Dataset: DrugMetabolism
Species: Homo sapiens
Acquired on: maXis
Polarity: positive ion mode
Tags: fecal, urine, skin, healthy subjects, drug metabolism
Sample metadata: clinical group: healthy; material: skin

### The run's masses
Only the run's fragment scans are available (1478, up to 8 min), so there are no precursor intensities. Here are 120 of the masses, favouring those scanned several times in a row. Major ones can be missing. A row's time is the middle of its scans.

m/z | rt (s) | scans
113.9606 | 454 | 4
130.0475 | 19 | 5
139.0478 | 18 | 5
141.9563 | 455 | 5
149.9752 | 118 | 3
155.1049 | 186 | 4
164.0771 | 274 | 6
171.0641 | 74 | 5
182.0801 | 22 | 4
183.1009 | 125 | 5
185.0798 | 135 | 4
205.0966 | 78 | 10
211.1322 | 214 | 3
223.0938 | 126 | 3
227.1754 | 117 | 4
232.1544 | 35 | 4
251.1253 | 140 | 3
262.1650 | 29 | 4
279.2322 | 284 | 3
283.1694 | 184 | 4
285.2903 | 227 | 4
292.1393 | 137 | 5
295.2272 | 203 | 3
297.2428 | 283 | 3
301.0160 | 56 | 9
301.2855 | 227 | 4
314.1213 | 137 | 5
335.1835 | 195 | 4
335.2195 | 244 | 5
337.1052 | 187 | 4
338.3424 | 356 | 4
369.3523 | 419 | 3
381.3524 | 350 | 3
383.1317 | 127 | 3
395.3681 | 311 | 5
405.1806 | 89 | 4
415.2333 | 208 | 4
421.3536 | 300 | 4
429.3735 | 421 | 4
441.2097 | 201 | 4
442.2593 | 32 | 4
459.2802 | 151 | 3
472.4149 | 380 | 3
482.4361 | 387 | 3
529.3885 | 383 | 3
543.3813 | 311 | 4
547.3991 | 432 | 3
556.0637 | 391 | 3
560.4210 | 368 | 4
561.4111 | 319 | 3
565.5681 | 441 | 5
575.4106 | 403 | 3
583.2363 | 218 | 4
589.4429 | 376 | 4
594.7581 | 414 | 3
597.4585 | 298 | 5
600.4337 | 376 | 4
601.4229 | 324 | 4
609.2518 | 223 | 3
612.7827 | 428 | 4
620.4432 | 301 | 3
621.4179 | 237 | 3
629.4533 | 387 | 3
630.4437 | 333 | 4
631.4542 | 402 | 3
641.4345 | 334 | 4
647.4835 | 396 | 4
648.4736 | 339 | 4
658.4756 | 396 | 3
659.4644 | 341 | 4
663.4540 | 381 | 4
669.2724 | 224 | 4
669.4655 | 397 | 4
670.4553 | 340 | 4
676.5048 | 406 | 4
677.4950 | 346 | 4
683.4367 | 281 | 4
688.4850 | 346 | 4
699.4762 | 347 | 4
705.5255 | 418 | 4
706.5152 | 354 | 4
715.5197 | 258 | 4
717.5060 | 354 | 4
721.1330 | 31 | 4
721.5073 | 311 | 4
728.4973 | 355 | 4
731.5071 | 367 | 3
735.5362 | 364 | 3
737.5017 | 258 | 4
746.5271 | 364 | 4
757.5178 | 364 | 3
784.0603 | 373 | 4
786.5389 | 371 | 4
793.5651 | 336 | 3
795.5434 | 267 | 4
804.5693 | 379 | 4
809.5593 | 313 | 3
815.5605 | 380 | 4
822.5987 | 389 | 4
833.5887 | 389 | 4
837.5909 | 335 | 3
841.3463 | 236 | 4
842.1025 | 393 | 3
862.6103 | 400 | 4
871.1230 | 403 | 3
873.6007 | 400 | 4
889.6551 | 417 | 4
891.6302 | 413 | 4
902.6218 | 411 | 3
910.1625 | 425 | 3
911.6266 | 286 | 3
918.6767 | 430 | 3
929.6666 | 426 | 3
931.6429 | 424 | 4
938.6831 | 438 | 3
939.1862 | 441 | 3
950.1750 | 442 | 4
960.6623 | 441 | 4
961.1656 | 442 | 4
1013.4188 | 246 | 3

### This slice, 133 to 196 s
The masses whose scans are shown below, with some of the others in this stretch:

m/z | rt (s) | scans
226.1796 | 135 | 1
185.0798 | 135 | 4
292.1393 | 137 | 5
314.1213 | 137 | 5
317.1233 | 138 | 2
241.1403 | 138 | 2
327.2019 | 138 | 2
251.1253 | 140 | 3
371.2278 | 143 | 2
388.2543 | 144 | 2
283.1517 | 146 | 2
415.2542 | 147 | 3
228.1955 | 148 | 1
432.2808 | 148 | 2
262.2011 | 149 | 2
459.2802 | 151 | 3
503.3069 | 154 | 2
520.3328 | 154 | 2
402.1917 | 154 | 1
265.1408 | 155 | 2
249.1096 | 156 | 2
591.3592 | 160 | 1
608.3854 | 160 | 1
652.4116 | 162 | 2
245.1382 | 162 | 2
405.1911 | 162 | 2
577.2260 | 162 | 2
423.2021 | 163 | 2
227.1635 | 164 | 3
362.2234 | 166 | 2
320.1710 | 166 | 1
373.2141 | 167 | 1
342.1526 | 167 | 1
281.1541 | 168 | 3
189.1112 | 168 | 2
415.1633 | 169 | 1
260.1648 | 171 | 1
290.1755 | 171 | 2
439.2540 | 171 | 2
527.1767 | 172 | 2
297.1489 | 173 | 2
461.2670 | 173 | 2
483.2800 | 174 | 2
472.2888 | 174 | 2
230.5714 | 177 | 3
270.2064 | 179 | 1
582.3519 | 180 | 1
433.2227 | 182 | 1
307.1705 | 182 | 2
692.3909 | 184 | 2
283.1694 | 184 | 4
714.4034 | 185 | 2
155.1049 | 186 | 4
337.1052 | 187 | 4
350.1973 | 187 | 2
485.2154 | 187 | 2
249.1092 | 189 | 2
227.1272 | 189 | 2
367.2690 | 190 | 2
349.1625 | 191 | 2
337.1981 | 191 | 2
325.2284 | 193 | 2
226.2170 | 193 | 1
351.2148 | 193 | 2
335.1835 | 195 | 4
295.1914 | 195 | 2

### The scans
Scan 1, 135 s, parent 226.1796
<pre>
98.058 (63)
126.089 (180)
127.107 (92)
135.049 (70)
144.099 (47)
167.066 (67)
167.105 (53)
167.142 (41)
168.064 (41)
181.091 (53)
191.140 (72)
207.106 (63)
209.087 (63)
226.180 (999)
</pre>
Peaks explained: 191.140 C13H19O+, 126.089 C7H12NO+. Best ion formula, uncertain: C13H24NO2+.

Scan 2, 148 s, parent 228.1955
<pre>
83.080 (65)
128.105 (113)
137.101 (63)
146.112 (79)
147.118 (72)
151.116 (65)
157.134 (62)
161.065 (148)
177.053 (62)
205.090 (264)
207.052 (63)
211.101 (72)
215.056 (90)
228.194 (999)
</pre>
Fragment formulas: 147.118 C11H15+, 128.105 C7H14NO+. Best ion formula, uncertain: C13H26NO2+.

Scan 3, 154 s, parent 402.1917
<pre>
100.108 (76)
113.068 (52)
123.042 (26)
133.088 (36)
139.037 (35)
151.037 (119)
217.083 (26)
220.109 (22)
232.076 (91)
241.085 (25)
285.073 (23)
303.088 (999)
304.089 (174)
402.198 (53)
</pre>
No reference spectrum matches. No formula scored well.

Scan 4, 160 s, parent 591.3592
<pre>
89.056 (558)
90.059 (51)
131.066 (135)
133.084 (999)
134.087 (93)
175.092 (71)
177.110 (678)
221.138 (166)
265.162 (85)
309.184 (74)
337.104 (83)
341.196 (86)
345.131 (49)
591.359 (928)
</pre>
Likely HO-PEG13-OH, OCCOCCOCCOCCOCCOCCOCCOCCOCCOCCOCCOCCOCCO (C26H54O14, [M+H]+). This scan alone may not settle the call.
Chance of each structure for C26H54O14 [M+H]+: HO-PEG13-OH, OCCOCCOCCOCCOCCOCCOCCOCCOCCOCCOCCOCCOCCO: 0.79; something else: 0.21

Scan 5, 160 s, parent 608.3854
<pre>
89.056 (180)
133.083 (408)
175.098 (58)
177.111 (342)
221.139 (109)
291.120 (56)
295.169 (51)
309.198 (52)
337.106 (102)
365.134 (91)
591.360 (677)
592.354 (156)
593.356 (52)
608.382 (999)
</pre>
Appears at about the same time as scan 4, and the two masses fit one molecule, C26H54O14, as [M+H]+ there and [M+NH4]+ here. So this ion is probably C26H58NO14+.

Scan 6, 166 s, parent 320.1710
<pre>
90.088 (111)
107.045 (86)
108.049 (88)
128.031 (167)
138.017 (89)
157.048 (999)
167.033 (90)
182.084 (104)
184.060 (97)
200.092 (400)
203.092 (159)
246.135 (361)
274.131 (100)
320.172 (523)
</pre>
Peaks explained: 246.135 C11H20NO5+, 203.092 C9H15O5+, 200.092 C9H14NO4+, 157.048 C7H9O4+. Likely formula C14H25NO7 ([M+H]+, ion C14H26NO7+).

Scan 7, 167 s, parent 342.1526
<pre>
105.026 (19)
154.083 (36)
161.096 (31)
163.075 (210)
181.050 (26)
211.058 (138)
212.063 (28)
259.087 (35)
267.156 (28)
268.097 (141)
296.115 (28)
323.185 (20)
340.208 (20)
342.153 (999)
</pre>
Elutes with scan 6, and together they fit one molecule, C14H25NO7, as [M+H]+ there and [M+Na]+ here. The ion is then C14H25NNaO7+.

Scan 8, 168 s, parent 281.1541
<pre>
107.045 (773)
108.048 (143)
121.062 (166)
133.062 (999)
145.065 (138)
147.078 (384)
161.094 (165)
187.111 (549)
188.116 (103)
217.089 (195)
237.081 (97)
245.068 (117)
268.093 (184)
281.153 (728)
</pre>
Fragment formulas: 187.111 C13H15O+, 161.094 C11H13O+, 145.065 C10H9O+, 133.062 C9H9O+. Best ion formula, uncertain: C19H21O2+.

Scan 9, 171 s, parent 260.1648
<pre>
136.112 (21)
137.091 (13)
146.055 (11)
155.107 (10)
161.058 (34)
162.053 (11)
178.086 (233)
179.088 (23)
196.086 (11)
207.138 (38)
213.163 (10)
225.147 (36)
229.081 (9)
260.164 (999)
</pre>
Assigned product ions: 207.138 C13H19O2+, 178.086 C10H12NO2+. Likely formula C16H21NO2 ([M+H]+, ion C16H22NO2+).

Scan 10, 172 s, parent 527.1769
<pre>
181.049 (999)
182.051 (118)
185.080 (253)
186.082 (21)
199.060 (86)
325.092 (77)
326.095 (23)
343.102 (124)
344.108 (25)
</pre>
Assigned ions: 343.102 C15H19O9+, 325.092 C15H17O8+, 199.060 C9H11O5+, 185.080 C9H13O4+, 181.049 C9H9O4+. Tentatively COc1cc(C(=O)OCC2OC(Oc3cc(OC)c(OC)c(OC)c3)C(O)C(O)C2O)cc(OC)c1O or a related isomer (C24H30O13, [M+H]+).
Chance of each structure for C24H30O13 [M+H]+: COc1cc(C(=O)OCC2OC(Oc3cc(OC)c(OC)c(OC)c3)C(O)C(O)C2O)cc(OC)c1O: 0.12; COc1cc(OC)c(OC2OC(COC(=O)c3cc(OC)c(O)c(OC)c3)C(O)C(O)C2O)c(OC)c1 (in silico): 0.04; something else: 0.84

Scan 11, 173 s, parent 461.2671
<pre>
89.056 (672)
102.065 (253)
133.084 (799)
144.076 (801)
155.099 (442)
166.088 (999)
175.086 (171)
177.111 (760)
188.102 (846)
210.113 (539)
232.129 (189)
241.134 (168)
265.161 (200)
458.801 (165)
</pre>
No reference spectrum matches. No formula scored well.

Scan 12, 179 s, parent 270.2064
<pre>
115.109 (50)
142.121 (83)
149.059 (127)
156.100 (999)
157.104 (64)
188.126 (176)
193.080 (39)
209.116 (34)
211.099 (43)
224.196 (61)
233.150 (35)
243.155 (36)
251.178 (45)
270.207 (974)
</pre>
Likely formula C15H27NO3 ([M+H]+, ion C15H28NO3+).

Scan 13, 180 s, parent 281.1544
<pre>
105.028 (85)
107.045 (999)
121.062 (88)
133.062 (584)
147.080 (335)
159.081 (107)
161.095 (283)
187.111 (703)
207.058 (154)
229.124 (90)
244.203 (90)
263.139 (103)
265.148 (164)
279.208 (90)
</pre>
Best ion formula, uncertain: C19H21O2+. This scan alone may not settle the call.

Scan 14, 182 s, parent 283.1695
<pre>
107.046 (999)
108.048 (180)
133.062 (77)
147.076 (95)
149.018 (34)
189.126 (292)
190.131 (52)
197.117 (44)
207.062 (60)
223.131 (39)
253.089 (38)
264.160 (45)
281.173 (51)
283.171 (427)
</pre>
Best ion formula, uncertain: C19H23O2+. This scan alone may not settle the call. Some main peaks are unassigned, so the spectrum may be mixed.

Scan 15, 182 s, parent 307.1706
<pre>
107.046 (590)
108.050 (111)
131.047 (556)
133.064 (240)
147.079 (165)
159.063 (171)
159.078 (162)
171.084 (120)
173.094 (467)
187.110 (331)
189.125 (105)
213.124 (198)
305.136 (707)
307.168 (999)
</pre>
The ion is C21H23O2+. This scan alone may not settle the call.

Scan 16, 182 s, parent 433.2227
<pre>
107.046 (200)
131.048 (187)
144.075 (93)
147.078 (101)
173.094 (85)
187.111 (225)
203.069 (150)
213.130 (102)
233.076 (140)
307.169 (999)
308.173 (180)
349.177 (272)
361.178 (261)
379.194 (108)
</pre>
Peaks explained: 361.178 C24H25O3+, 349.177 C23H25O3+, 307.169 C21H23O2+, 187.111 C13H15O+. Likely formula C24H32O7 ([M+H]+, ion C24H33O7+).

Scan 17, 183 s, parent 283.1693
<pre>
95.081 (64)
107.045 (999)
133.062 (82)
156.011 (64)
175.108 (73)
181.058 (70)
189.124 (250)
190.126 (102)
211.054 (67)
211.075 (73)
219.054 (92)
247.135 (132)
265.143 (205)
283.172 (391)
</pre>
Best ion formula, uncertain: C19H23O2+. This scan alone may not settle the call. Some main peaks are unassigned, so the spectrum may be mixed.

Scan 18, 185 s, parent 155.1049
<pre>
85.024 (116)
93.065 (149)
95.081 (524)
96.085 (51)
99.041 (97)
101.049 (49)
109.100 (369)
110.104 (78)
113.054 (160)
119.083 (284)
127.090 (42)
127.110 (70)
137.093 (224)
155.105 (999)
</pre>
Best ion formula, uncertain: C9H15O2+. This scan alone may not settle the call.

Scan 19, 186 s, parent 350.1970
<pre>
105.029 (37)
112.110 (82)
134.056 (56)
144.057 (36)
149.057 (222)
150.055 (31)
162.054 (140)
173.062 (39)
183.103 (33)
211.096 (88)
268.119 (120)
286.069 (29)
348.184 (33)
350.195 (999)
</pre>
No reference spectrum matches. No formula scored well. By mass alone: 112.110 C7H14N+.

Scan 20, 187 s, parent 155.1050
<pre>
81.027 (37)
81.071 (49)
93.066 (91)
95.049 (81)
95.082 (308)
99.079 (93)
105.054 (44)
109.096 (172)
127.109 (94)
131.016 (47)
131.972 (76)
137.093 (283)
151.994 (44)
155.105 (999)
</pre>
Fragments: 99.079 C6H11O+, 95.049 C6H7O+, 81.071 C6H9+. Likely formula C9H14O2 ([M+H]+, ion C9H15O2+).

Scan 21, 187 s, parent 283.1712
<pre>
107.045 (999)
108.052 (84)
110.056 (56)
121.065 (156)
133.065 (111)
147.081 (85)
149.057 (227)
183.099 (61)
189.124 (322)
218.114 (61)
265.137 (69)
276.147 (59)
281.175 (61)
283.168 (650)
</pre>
Best ion formula, uncertain: C19H23O2+. This scan alone may not settle the call. Some main peaks are unassigned, so the spectrum may be mixed.

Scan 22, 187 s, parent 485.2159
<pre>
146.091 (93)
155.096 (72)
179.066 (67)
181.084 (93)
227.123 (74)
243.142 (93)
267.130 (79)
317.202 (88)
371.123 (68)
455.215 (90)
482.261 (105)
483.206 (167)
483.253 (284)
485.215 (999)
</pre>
The ion is C25H34NaO8+. This ion alone may not settle the call.

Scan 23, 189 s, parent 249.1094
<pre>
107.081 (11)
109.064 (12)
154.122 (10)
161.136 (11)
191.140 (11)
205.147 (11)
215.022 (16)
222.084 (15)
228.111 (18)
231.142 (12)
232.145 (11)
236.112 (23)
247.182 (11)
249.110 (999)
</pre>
The ion is C12H18NaO4+. This ion alone may not settle the call.

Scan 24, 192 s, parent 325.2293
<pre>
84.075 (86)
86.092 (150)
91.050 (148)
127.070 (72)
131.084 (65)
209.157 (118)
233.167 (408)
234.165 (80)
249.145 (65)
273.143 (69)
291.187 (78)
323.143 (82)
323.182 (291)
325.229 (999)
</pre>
Fragment formulas: 291.187 C20H23N2+, 131.084 C10H11+. Best ion formula, uncertain: C21H29N2O+.

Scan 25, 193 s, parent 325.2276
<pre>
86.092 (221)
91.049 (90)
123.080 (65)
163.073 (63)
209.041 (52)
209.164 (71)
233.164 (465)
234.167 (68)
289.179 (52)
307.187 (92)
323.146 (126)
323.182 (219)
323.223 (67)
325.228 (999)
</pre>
Peaks explained: 233.164 C14H21N2O+, 209.164 C12H21N2O+. The ion is C21H29N2O+.

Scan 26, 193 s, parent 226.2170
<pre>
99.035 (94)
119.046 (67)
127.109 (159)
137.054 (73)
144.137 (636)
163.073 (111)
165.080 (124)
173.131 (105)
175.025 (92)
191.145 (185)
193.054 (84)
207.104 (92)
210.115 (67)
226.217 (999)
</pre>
Best ion formula, uncertain: C14H28NO+.

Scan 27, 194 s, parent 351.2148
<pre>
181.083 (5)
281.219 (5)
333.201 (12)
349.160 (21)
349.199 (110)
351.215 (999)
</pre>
Likely formula C18H32O5 ([M+Na]+, ion C18H32NaO5+).

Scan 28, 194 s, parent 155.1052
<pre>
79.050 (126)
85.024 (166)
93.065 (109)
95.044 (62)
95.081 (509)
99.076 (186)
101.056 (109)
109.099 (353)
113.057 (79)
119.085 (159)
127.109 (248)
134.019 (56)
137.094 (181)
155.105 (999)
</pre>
The ion is C9H15O2+. This scan alone may not settle the call.

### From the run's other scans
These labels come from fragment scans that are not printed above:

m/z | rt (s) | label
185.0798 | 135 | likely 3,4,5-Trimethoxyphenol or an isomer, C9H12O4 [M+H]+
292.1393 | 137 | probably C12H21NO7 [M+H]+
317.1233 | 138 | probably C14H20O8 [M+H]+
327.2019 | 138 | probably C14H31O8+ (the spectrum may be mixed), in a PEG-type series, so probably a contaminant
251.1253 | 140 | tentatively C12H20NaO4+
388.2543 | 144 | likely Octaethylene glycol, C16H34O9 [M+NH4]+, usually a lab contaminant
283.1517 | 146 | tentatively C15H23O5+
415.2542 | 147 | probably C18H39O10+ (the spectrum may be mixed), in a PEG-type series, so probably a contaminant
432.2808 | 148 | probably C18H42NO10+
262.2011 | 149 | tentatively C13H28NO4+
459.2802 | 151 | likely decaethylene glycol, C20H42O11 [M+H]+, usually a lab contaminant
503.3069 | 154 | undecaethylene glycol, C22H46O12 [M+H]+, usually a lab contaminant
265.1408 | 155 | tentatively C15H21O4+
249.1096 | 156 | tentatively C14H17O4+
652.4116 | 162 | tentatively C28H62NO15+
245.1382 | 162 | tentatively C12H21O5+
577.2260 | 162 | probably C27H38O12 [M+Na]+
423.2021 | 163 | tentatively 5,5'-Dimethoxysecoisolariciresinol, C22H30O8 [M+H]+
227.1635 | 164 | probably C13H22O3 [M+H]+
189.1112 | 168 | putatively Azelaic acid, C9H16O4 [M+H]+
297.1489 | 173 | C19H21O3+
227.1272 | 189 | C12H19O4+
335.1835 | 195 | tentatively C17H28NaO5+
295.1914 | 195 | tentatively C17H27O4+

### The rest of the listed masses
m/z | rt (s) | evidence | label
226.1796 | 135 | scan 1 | tentatively C13H24NO2+
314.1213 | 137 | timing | probably [M+Na]+ of the molecule that gives 292.1393 (C12H21NO7)
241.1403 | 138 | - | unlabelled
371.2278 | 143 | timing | probably [M+H]+ of the molecule that gives 388.2543 (likely Octaethylene glycol), usually a lab contaminant
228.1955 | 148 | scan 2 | tentatively C13H26NO2+
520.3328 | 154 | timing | probably [M+NH4]+ of the molecule that gives 503.3069 (undecaethylene glycol), usually a lab contaminant
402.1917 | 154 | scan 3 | unlabelled
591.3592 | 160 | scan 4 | likely HO-PEG13-OH, C26H54O14 [M+H]+, usually a lab contaminant
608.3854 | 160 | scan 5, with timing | probably [M+NH4]+ of the molecule that gives 591.3592 (likely HO-PEG13-OH), usually a lab contaminant
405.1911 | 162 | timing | probably [M+H-H2O]+ of the molecule that gives 423.2021 (tentatively 5,5'-Dimethoxysecoisolariciresinol)
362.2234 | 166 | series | probably a PEG-type polymer or detergent, in a series 44.026 Da apart in neutral mass
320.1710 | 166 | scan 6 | probably C14H25NO7 [M+H]+
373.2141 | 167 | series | probably a PEG-type polymer or detergent, in a series 44.026 Da apart in neutral mass
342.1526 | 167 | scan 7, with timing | probably [M+Na]+ of the molecule that gives 320.1710 (C14H25NO7)
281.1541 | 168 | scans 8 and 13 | tentatively C19H21O2+
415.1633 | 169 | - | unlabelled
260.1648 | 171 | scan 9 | probably C16H21NO2 [M+H]+
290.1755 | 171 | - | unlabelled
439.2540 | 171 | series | probably a PEG-type polymer or detergent, in a series 44.026 Da apart in neutral mass
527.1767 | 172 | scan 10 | tentatively COc1cc(C(=O)OCC2OC(Oc3cc(OC)c(OC)c(OC)c3)C(O)C(O)C2O)cc(OC)c1O or an isomer, C24H30O13 [M+H]+
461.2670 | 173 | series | probably a PEG-type polymer or detergent, in a series 44.026 Da apart in neutral mass
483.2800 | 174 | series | probably a PEG-type polymer or detergent, in a series 44.026 Da apart in neutral mass
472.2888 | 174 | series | probably a PEG-type polymer or detergent, in a series 44.026 Da apart in neutral mass
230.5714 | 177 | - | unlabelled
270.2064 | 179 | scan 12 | probably C15H27NO3 [M+H]+
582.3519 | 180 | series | probably a PEG-type polymer or detergent, in a series 44.026 Da apart in neutral mass
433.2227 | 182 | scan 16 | probably C24H32O7 [M+H]+
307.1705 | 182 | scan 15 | probably C21H23O2+
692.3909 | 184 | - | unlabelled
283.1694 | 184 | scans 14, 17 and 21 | tentatively C19H23O2+ (the spectrum may be mixed)
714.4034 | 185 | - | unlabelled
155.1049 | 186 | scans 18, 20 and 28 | probably C9H14O2 [M+H]+
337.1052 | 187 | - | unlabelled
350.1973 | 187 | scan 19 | unlabelled
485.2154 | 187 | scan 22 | probably C25H34NaO8+
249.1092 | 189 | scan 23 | probably C12H18NaO4+
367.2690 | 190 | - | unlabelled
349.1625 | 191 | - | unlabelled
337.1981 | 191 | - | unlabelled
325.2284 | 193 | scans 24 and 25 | tentatively C21H29N2O+
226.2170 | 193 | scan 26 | tentatively C14H28NO+
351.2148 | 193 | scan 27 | probably C18H32O5 [M+Na]+

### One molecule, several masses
- At 137 s, 2 masses probably come from one molecule, C12H21NO7: 292.1393 [M+H]+ and 314.1213 [M+Na]+.
- At 144 s, 2 masses probably come from one molecule, likely Octaethylene glycol (C16H34O9), usually a lab contaminant: 388.2543 [M+NH4]+ and 371.2278 [M+H]+.
- At 154 s, 2 masses probably come from one molecule, undecaethylene glycol (C22H46O12), usually a lab contaminant: 503.3069 [M+H]+ and 520.3328 [M+NH4]+.
- At 160 s, 2 masses probably come from one molecule, likely HO-PEG13-OH (C26H54O14), usually a lab contaminant: 591.3592 [M+H]+ and 608.3854 [M+NH4]+.
- At 163 s, 2 masses probably come from one molecule, tentatively 5,5'-Dimethoxysecoisolariciresinol (C22H30O8): 423.2021 [M+H]+ and 405.1911 [M+H-H2O]+.
- At 166 s, 2 masses probably come from one molecule, C14H25NO7: 320.1710 [M+H]+ and 342.1526 [M+Na]+.